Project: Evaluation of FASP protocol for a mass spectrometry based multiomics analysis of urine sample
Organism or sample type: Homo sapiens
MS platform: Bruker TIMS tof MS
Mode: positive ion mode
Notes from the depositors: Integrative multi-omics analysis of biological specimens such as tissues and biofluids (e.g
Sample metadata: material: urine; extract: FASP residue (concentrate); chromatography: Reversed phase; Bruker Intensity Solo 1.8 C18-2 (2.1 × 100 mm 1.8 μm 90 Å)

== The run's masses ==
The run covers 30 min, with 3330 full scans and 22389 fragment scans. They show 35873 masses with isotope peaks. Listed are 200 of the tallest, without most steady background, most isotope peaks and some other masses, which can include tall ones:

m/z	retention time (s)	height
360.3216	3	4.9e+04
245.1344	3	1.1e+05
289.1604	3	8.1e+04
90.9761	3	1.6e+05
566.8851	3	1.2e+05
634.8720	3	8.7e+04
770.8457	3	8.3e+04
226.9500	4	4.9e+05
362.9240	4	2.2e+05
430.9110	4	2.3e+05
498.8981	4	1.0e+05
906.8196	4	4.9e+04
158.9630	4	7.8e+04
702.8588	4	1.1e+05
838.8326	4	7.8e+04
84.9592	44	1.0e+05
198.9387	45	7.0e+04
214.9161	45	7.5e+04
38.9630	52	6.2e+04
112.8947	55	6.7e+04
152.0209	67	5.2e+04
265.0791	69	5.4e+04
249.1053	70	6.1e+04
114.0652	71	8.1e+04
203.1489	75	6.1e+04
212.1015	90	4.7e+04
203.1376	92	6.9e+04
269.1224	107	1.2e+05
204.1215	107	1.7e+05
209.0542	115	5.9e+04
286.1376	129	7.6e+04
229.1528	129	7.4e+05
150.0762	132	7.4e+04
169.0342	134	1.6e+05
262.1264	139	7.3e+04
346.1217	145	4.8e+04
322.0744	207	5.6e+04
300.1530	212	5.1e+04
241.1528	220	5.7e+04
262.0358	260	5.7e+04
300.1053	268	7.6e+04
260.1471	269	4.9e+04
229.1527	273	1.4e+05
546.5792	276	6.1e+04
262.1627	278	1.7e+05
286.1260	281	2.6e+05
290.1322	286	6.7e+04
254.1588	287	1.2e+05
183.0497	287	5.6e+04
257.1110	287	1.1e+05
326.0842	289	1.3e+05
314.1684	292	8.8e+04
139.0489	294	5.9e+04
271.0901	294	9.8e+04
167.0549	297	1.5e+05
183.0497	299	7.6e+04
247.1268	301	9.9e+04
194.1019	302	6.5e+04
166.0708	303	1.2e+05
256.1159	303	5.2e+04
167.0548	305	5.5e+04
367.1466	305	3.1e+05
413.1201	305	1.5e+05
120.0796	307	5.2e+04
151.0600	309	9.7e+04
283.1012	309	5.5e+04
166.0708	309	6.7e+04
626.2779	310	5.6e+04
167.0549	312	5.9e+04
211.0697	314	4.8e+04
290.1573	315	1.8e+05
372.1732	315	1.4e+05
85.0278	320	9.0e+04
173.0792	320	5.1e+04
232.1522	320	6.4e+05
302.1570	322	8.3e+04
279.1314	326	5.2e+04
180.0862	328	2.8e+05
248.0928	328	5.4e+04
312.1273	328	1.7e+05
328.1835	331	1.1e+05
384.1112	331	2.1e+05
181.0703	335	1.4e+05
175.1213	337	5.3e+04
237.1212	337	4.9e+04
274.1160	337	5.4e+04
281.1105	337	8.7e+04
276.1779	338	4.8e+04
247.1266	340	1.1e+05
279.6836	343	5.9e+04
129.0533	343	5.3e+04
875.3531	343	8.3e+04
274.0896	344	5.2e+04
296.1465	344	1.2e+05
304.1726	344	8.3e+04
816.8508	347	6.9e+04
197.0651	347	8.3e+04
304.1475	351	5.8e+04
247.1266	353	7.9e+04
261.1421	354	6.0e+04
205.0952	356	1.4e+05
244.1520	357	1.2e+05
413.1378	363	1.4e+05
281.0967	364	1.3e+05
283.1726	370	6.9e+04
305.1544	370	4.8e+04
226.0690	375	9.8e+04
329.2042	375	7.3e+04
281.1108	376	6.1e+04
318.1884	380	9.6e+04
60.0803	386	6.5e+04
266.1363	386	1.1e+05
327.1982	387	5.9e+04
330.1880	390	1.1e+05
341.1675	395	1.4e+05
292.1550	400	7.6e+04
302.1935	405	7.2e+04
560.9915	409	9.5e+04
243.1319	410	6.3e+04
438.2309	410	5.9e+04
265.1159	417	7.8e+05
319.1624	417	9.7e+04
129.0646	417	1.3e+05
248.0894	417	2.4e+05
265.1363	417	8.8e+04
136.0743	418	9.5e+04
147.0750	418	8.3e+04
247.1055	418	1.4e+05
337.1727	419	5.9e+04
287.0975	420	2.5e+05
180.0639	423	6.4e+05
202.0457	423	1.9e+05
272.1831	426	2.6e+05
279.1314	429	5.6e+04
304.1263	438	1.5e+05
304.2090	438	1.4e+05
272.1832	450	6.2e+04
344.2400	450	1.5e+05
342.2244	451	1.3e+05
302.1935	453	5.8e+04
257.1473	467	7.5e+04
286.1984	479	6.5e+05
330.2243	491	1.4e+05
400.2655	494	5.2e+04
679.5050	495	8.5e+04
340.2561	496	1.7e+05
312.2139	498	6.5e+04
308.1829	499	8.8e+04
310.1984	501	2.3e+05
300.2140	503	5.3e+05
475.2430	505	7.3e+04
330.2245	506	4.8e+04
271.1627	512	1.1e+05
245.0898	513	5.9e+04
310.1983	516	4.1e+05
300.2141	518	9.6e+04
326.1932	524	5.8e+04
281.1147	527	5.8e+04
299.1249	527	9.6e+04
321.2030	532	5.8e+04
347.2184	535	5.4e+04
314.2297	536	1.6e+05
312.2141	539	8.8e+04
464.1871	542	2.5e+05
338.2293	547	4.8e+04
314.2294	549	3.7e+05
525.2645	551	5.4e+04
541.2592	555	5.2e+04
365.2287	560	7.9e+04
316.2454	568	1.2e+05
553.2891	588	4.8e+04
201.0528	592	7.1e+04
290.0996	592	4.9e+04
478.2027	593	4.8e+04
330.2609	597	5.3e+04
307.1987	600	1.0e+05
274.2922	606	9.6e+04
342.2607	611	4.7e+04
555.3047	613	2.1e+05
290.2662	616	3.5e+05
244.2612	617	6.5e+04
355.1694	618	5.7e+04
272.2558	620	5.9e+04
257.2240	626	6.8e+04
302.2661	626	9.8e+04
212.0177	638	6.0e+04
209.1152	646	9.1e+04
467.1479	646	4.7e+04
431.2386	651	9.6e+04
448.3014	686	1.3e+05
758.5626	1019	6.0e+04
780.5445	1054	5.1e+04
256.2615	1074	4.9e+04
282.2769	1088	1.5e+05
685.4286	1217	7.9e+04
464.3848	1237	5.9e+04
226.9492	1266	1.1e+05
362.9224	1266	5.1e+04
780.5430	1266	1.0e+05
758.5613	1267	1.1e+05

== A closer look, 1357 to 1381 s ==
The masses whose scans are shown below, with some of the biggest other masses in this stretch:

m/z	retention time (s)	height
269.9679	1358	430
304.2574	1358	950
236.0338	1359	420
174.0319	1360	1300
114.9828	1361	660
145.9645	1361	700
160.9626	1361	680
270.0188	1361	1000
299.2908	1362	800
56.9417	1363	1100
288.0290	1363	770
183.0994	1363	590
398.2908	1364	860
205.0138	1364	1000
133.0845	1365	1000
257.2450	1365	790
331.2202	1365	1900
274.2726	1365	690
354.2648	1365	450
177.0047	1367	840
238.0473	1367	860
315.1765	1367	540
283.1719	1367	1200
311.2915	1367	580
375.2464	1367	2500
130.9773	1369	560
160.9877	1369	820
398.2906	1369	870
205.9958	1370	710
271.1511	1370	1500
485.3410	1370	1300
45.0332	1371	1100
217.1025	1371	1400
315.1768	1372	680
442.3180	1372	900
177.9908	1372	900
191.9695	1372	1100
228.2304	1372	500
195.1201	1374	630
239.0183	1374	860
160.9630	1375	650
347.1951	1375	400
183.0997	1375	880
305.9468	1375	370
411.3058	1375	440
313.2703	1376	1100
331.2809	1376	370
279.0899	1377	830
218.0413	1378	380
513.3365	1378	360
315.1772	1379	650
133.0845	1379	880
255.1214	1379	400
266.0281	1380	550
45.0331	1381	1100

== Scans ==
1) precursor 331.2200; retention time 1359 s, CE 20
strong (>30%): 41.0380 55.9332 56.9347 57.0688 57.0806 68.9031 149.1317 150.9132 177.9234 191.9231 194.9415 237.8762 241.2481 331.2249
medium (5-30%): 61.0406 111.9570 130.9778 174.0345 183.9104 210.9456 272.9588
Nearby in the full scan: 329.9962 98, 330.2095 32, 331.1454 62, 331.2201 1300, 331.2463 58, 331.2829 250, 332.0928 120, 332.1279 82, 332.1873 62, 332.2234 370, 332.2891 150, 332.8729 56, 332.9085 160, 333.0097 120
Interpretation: Low-mass fragments fit 149.1317 C11H17+, 41.0380 C3H5+.

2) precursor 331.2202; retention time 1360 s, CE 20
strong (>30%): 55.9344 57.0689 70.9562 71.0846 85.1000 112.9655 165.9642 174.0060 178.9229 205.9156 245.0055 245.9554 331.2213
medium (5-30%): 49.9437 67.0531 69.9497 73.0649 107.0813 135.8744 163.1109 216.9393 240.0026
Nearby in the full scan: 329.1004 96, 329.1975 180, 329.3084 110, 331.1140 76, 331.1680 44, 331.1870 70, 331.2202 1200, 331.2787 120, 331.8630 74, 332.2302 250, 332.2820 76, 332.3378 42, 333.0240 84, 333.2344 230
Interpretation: Low-mass fragments fit 71.0846 C5H11+.

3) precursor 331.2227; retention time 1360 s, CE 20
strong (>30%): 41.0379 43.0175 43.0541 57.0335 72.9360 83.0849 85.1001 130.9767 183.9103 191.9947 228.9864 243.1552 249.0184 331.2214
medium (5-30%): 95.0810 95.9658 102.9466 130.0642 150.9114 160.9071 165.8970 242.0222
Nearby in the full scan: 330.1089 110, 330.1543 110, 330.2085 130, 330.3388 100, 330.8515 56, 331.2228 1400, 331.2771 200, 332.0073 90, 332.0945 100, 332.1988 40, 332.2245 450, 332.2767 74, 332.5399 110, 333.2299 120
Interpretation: Low-mass fragments fit 130.0642 C9H8N+, 85.1001 C6H13+, 83.0849 C6H11+, 57.0335 C3H5O+, 43.0541 C3H7+, 43.0175 C2H3O+, 41.0379 C3H5+.

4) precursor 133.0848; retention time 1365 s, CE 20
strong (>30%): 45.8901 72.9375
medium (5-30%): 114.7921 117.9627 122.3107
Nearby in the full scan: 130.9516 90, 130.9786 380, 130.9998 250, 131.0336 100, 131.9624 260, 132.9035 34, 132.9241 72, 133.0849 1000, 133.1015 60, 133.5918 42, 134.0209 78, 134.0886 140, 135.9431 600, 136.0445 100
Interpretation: The ion is C6H13O3+. A better scan would help confirm this. Some main peaks are unassigned, so the spectrum may be mixed.

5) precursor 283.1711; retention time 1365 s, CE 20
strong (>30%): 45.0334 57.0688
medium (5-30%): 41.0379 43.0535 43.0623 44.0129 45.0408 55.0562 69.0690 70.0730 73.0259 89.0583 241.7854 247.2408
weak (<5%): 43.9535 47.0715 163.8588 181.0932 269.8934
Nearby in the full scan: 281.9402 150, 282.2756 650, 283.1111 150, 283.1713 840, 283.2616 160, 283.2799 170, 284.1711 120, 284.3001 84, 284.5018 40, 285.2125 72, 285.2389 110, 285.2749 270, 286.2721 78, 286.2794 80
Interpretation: Low-mass fragments fit 69.0690 C5H9+, 45.0334 C2H5O+, 43.0535 C3H7+, 41.0379 C3H5+.

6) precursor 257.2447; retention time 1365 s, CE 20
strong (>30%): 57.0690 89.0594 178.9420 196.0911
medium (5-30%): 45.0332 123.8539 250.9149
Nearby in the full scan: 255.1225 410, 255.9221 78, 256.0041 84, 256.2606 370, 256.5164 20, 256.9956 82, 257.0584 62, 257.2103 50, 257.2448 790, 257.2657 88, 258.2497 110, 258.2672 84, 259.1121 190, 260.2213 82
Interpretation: Tentative composition C16H33O2+.
Annotated peaks:
  57.0690: C4H9+
  45.0332: C2H5O+
Candidates, with the chance of each:
  Dodecyl isobutyrate, CCCCCCCCCCCCOC(=O)C(C)C as [M+H]+ (0.25)
  2-(2-dodecoxyethoxy)ethanol, CCCCCCCCCCCCOCCOCCO as [M+H-H2O]+ (0.05)
  Dodecyl butyrate, CCCCCCCCCCCCOC(=O)CCC as [M+H]+ (0.03)
  something else (0.67)

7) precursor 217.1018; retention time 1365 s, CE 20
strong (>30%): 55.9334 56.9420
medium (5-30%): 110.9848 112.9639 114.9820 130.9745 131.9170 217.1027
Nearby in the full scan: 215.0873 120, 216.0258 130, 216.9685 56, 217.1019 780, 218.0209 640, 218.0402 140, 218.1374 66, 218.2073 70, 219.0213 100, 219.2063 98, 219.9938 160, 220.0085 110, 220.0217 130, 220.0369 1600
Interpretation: Likely inorganic or metal-containing ion.

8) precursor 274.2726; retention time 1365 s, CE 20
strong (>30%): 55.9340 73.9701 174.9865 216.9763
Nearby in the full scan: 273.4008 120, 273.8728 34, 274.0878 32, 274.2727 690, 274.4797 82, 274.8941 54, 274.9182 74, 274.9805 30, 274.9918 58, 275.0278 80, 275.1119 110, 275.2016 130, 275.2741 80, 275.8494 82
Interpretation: Tentative composition C16H36NO2+. This ion alone may not settle the call. Some main peaks are unassigned, so the spectrum may be mixed.

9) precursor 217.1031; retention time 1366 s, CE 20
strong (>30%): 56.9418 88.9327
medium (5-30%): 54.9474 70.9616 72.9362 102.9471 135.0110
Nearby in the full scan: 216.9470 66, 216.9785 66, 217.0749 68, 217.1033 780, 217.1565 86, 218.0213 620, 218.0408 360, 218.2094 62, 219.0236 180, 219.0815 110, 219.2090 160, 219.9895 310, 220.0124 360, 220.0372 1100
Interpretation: Likely inorganic or metal-containing ion. A better scan would help confirm this.

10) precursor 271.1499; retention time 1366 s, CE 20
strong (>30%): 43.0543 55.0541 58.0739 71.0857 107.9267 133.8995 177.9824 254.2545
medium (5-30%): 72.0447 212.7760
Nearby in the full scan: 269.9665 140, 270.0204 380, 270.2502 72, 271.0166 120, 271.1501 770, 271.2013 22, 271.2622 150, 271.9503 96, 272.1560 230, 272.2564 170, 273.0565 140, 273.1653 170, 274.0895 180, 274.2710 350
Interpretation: Low-mass fragments fit 55.0541 C4H7+, 43.0543 C3H7+.

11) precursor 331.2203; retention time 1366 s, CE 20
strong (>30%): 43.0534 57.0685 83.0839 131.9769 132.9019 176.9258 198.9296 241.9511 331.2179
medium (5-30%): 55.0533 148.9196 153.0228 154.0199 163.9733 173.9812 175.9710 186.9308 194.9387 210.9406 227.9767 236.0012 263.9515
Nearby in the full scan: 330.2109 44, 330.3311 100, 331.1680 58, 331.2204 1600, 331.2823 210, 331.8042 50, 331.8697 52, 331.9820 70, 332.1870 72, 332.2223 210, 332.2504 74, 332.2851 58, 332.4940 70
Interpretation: Low-mass fragments fit 55.0533 C4H7+, 43.0534 C3H7+.

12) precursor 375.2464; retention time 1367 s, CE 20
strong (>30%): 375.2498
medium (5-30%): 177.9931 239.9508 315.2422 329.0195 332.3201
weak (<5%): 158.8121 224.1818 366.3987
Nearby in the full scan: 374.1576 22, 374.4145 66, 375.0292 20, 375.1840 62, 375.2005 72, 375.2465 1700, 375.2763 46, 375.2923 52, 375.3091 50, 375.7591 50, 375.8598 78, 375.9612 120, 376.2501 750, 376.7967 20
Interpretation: Tentative composition C21H36NaO4+. This ion alone may not settle the call.

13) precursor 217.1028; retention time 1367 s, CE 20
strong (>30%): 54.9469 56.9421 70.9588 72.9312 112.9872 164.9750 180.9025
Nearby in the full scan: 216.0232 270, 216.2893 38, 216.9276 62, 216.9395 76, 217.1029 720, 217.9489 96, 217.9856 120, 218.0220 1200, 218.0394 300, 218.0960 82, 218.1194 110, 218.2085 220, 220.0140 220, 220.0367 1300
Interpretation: Likely inorganic or metal-containing ion. A better scan would help confirm this.

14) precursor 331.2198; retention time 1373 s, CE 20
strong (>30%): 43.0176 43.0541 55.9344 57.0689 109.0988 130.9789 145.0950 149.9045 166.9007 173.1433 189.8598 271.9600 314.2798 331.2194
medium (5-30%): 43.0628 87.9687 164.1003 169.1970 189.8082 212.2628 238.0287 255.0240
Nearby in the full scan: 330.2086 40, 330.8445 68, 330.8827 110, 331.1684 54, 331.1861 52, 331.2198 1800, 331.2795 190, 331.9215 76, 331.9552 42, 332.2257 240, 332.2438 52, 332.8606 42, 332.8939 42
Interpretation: Low-mass fragments fit 57.0689 C4H9+, 43.0541 C3H7+, 43.0176 C2H3O+.

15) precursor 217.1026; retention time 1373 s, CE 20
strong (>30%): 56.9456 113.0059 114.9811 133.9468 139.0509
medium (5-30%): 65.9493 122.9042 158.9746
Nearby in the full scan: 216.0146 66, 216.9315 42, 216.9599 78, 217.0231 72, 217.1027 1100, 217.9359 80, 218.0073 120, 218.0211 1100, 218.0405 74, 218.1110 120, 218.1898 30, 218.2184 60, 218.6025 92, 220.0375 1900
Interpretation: Likely inorganic or metal-containing ion. A better scan would help confirm this.

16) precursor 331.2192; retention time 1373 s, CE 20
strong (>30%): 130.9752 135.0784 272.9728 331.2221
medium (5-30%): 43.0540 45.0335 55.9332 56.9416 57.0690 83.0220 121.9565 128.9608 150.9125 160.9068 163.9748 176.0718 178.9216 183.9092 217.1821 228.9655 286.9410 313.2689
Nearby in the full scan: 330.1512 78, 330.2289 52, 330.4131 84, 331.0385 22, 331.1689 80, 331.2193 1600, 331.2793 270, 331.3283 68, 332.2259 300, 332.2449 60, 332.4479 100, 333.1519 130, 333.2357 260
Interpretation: Low-mass fragments fit 57.0690 C4H9+, 45.0335 C2H5O+, 43.0540 C3H7+.

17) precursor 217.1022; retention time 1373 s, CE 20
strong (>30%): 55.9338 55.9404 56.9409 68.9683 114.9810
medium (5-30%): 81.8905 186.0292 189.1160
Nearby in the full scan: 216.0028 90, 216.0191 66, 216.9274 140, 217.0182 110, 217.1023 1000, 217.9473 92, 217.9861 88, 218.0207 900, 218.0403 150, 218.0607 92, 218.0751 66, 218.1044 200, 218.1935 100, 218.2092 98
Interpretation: Likely inorganic or metal-containing ion. A better scan would help confirm this.

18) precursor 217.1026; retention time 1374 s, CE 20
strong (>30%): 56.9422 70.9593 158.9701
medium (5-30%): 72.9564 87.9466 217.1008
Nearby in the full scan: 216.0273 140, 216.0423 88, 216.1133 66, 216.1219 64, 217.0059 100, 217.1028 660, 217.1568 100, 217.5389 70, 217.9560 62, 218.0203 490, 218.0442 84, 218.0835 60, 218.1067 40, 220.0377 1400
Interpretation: Likely inorganic or metal-containing ion. A better scan would help confirm this.

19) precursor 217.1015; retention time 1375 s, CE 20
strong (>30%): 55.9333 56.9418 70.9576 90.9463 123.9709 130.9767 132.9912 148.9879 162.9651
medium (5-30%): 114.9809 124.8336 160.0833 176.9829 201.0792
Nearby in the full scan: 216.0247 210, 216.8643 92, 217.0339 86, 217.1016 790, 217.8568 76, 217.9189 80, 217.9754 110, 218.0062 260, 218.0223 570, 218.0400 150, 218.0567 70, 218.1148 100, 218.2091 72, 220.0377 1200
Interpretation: Likely inorganic or metal-containing ion. A better scan would help confirm this.

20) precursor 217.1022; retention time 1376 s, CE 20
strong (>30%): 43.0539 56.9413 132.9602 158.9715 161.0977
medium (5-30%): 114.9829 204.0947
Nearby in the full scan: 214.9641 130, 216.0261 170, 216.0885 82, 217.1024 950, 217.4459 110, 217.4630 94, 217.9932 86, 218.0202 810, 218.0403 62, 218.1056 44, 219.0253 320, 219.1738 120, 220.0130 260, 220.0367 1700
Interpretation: Likely inorganic or metal-containing ion. A better scan would help confirm this.

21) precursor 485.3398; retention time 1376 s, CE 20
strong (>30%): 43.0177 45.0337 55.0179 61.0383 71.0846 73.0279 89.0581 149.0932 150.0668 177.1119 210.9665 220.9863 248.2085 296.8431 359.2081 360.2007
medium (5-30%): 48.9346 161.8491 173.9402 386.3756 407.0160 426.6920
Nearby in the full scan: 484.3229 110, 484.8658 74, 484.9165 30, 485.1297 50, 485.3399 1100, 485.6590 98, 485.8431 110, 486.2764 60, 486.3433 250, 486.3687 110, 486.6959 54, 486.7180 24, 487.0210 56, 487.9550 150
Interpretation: Low-mass fragments fit 73.0279 C3H5O2+, 71.0846 C5H11+, 55.0179 C3H3O+, 45.0337 C2H5O+, 43.0177 C2H3O+.

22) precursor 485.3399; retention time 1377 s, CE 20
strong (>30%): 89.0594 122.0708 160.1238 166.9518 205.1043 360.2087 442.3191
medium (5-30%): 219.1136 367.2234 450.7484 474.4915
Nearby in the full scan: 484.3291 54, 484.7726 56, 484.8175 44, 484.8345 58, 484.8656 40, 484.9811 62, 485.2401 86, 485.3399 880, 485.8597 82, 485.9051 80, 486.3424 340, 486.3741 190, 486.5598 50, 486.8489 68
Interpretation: Low-mass fragments fit 122.0708 C6H8N3+, 89.0594 C4H9O2+.

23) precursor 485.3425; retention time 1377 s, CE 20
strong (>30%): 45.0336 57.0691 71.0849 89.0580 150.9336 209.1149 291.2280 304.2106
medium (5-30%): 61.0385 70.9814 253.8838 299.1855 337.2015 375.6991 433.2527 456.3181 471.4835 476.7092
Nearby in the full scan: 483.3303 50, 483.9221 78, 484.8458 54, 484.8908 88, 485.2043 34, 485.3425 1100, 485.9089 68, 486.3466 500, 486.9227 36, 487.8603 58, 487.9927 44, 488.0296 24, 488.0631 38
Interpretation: Tentative composition C27H49O7+.

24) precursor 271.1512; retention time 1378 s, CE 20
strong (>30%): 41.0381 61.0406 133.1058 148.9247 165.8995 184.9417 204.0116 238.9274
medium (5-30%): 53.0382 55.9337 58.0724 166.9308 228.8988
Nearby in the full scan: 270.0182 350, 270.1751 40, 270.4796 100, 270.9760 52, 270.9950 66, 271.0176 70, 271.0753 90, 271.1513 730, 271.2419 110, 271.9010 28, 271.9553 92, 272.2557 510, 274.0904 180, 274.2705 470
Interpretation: Low-mass fragments fit 53.0382 C4H5+, 41.0381 C3H5+.

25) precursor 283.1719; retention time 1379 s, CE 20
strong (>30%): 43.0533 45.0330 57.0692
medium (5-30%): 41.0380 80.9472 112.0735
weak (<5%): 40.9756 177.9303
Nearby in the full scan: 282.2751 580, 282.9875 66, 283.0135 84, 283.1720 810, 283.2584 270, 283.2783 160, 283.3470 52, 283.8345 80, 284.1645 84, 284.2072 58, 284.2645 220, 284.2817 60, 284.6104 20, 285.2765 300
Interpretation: Low-mass fragments fit 57.0692 C4H9+, 45.0330 C2H5O+, 41.0380 C3H5+.

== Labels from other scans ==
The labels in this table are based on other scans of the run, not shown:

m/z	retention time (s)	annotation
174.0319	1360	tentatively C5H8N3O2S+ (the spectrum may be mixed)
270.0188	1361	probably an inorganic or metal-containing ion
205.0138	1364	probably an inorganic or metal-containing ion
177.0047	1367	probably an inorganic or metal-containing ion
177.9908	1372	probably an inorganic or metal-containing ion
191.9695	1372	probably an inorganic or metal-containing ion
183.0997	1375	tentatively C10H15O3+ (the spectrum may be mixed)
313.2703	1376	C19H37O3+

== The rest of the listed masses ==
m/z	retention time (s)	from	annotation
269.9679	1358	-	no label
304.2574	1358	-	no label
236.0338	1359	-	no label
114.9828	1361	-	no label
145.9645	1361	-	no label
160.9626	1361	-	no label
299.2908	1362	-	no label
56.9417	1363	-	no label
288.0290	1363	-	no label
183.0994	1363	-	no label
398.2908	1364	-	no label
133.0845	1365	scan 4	probably C6H13O3+ (the spectrum may be mixed)
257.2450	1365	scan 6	tentatively C16H33O2+
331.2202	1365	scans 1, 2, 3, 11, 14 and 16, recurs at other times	no label (perhaps background, or a peak's tail)
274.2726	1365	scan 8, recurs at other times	tentatively C16H36NO2+ (the spectrum may be mixed) (perhaps background, or a peak's tail)
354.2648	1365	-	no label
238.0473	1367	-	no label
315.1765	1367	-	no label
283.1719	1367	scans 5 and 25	no label
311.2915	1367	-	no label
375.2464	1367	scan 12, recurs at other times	tentatively C21H36NaO4+ (perhaps background, or a peak's tail)
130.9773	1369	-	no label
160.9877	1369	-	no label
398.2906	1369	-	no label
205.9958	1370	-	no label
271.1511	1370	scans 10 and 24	no label
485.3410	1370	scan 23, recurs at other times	tentatively C27H49O7+ (perhaps background, or a peak's tail)
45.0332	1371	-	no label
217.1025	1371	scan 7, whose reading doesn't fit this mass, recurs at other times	no label (perhaps background, or a peak's tail)
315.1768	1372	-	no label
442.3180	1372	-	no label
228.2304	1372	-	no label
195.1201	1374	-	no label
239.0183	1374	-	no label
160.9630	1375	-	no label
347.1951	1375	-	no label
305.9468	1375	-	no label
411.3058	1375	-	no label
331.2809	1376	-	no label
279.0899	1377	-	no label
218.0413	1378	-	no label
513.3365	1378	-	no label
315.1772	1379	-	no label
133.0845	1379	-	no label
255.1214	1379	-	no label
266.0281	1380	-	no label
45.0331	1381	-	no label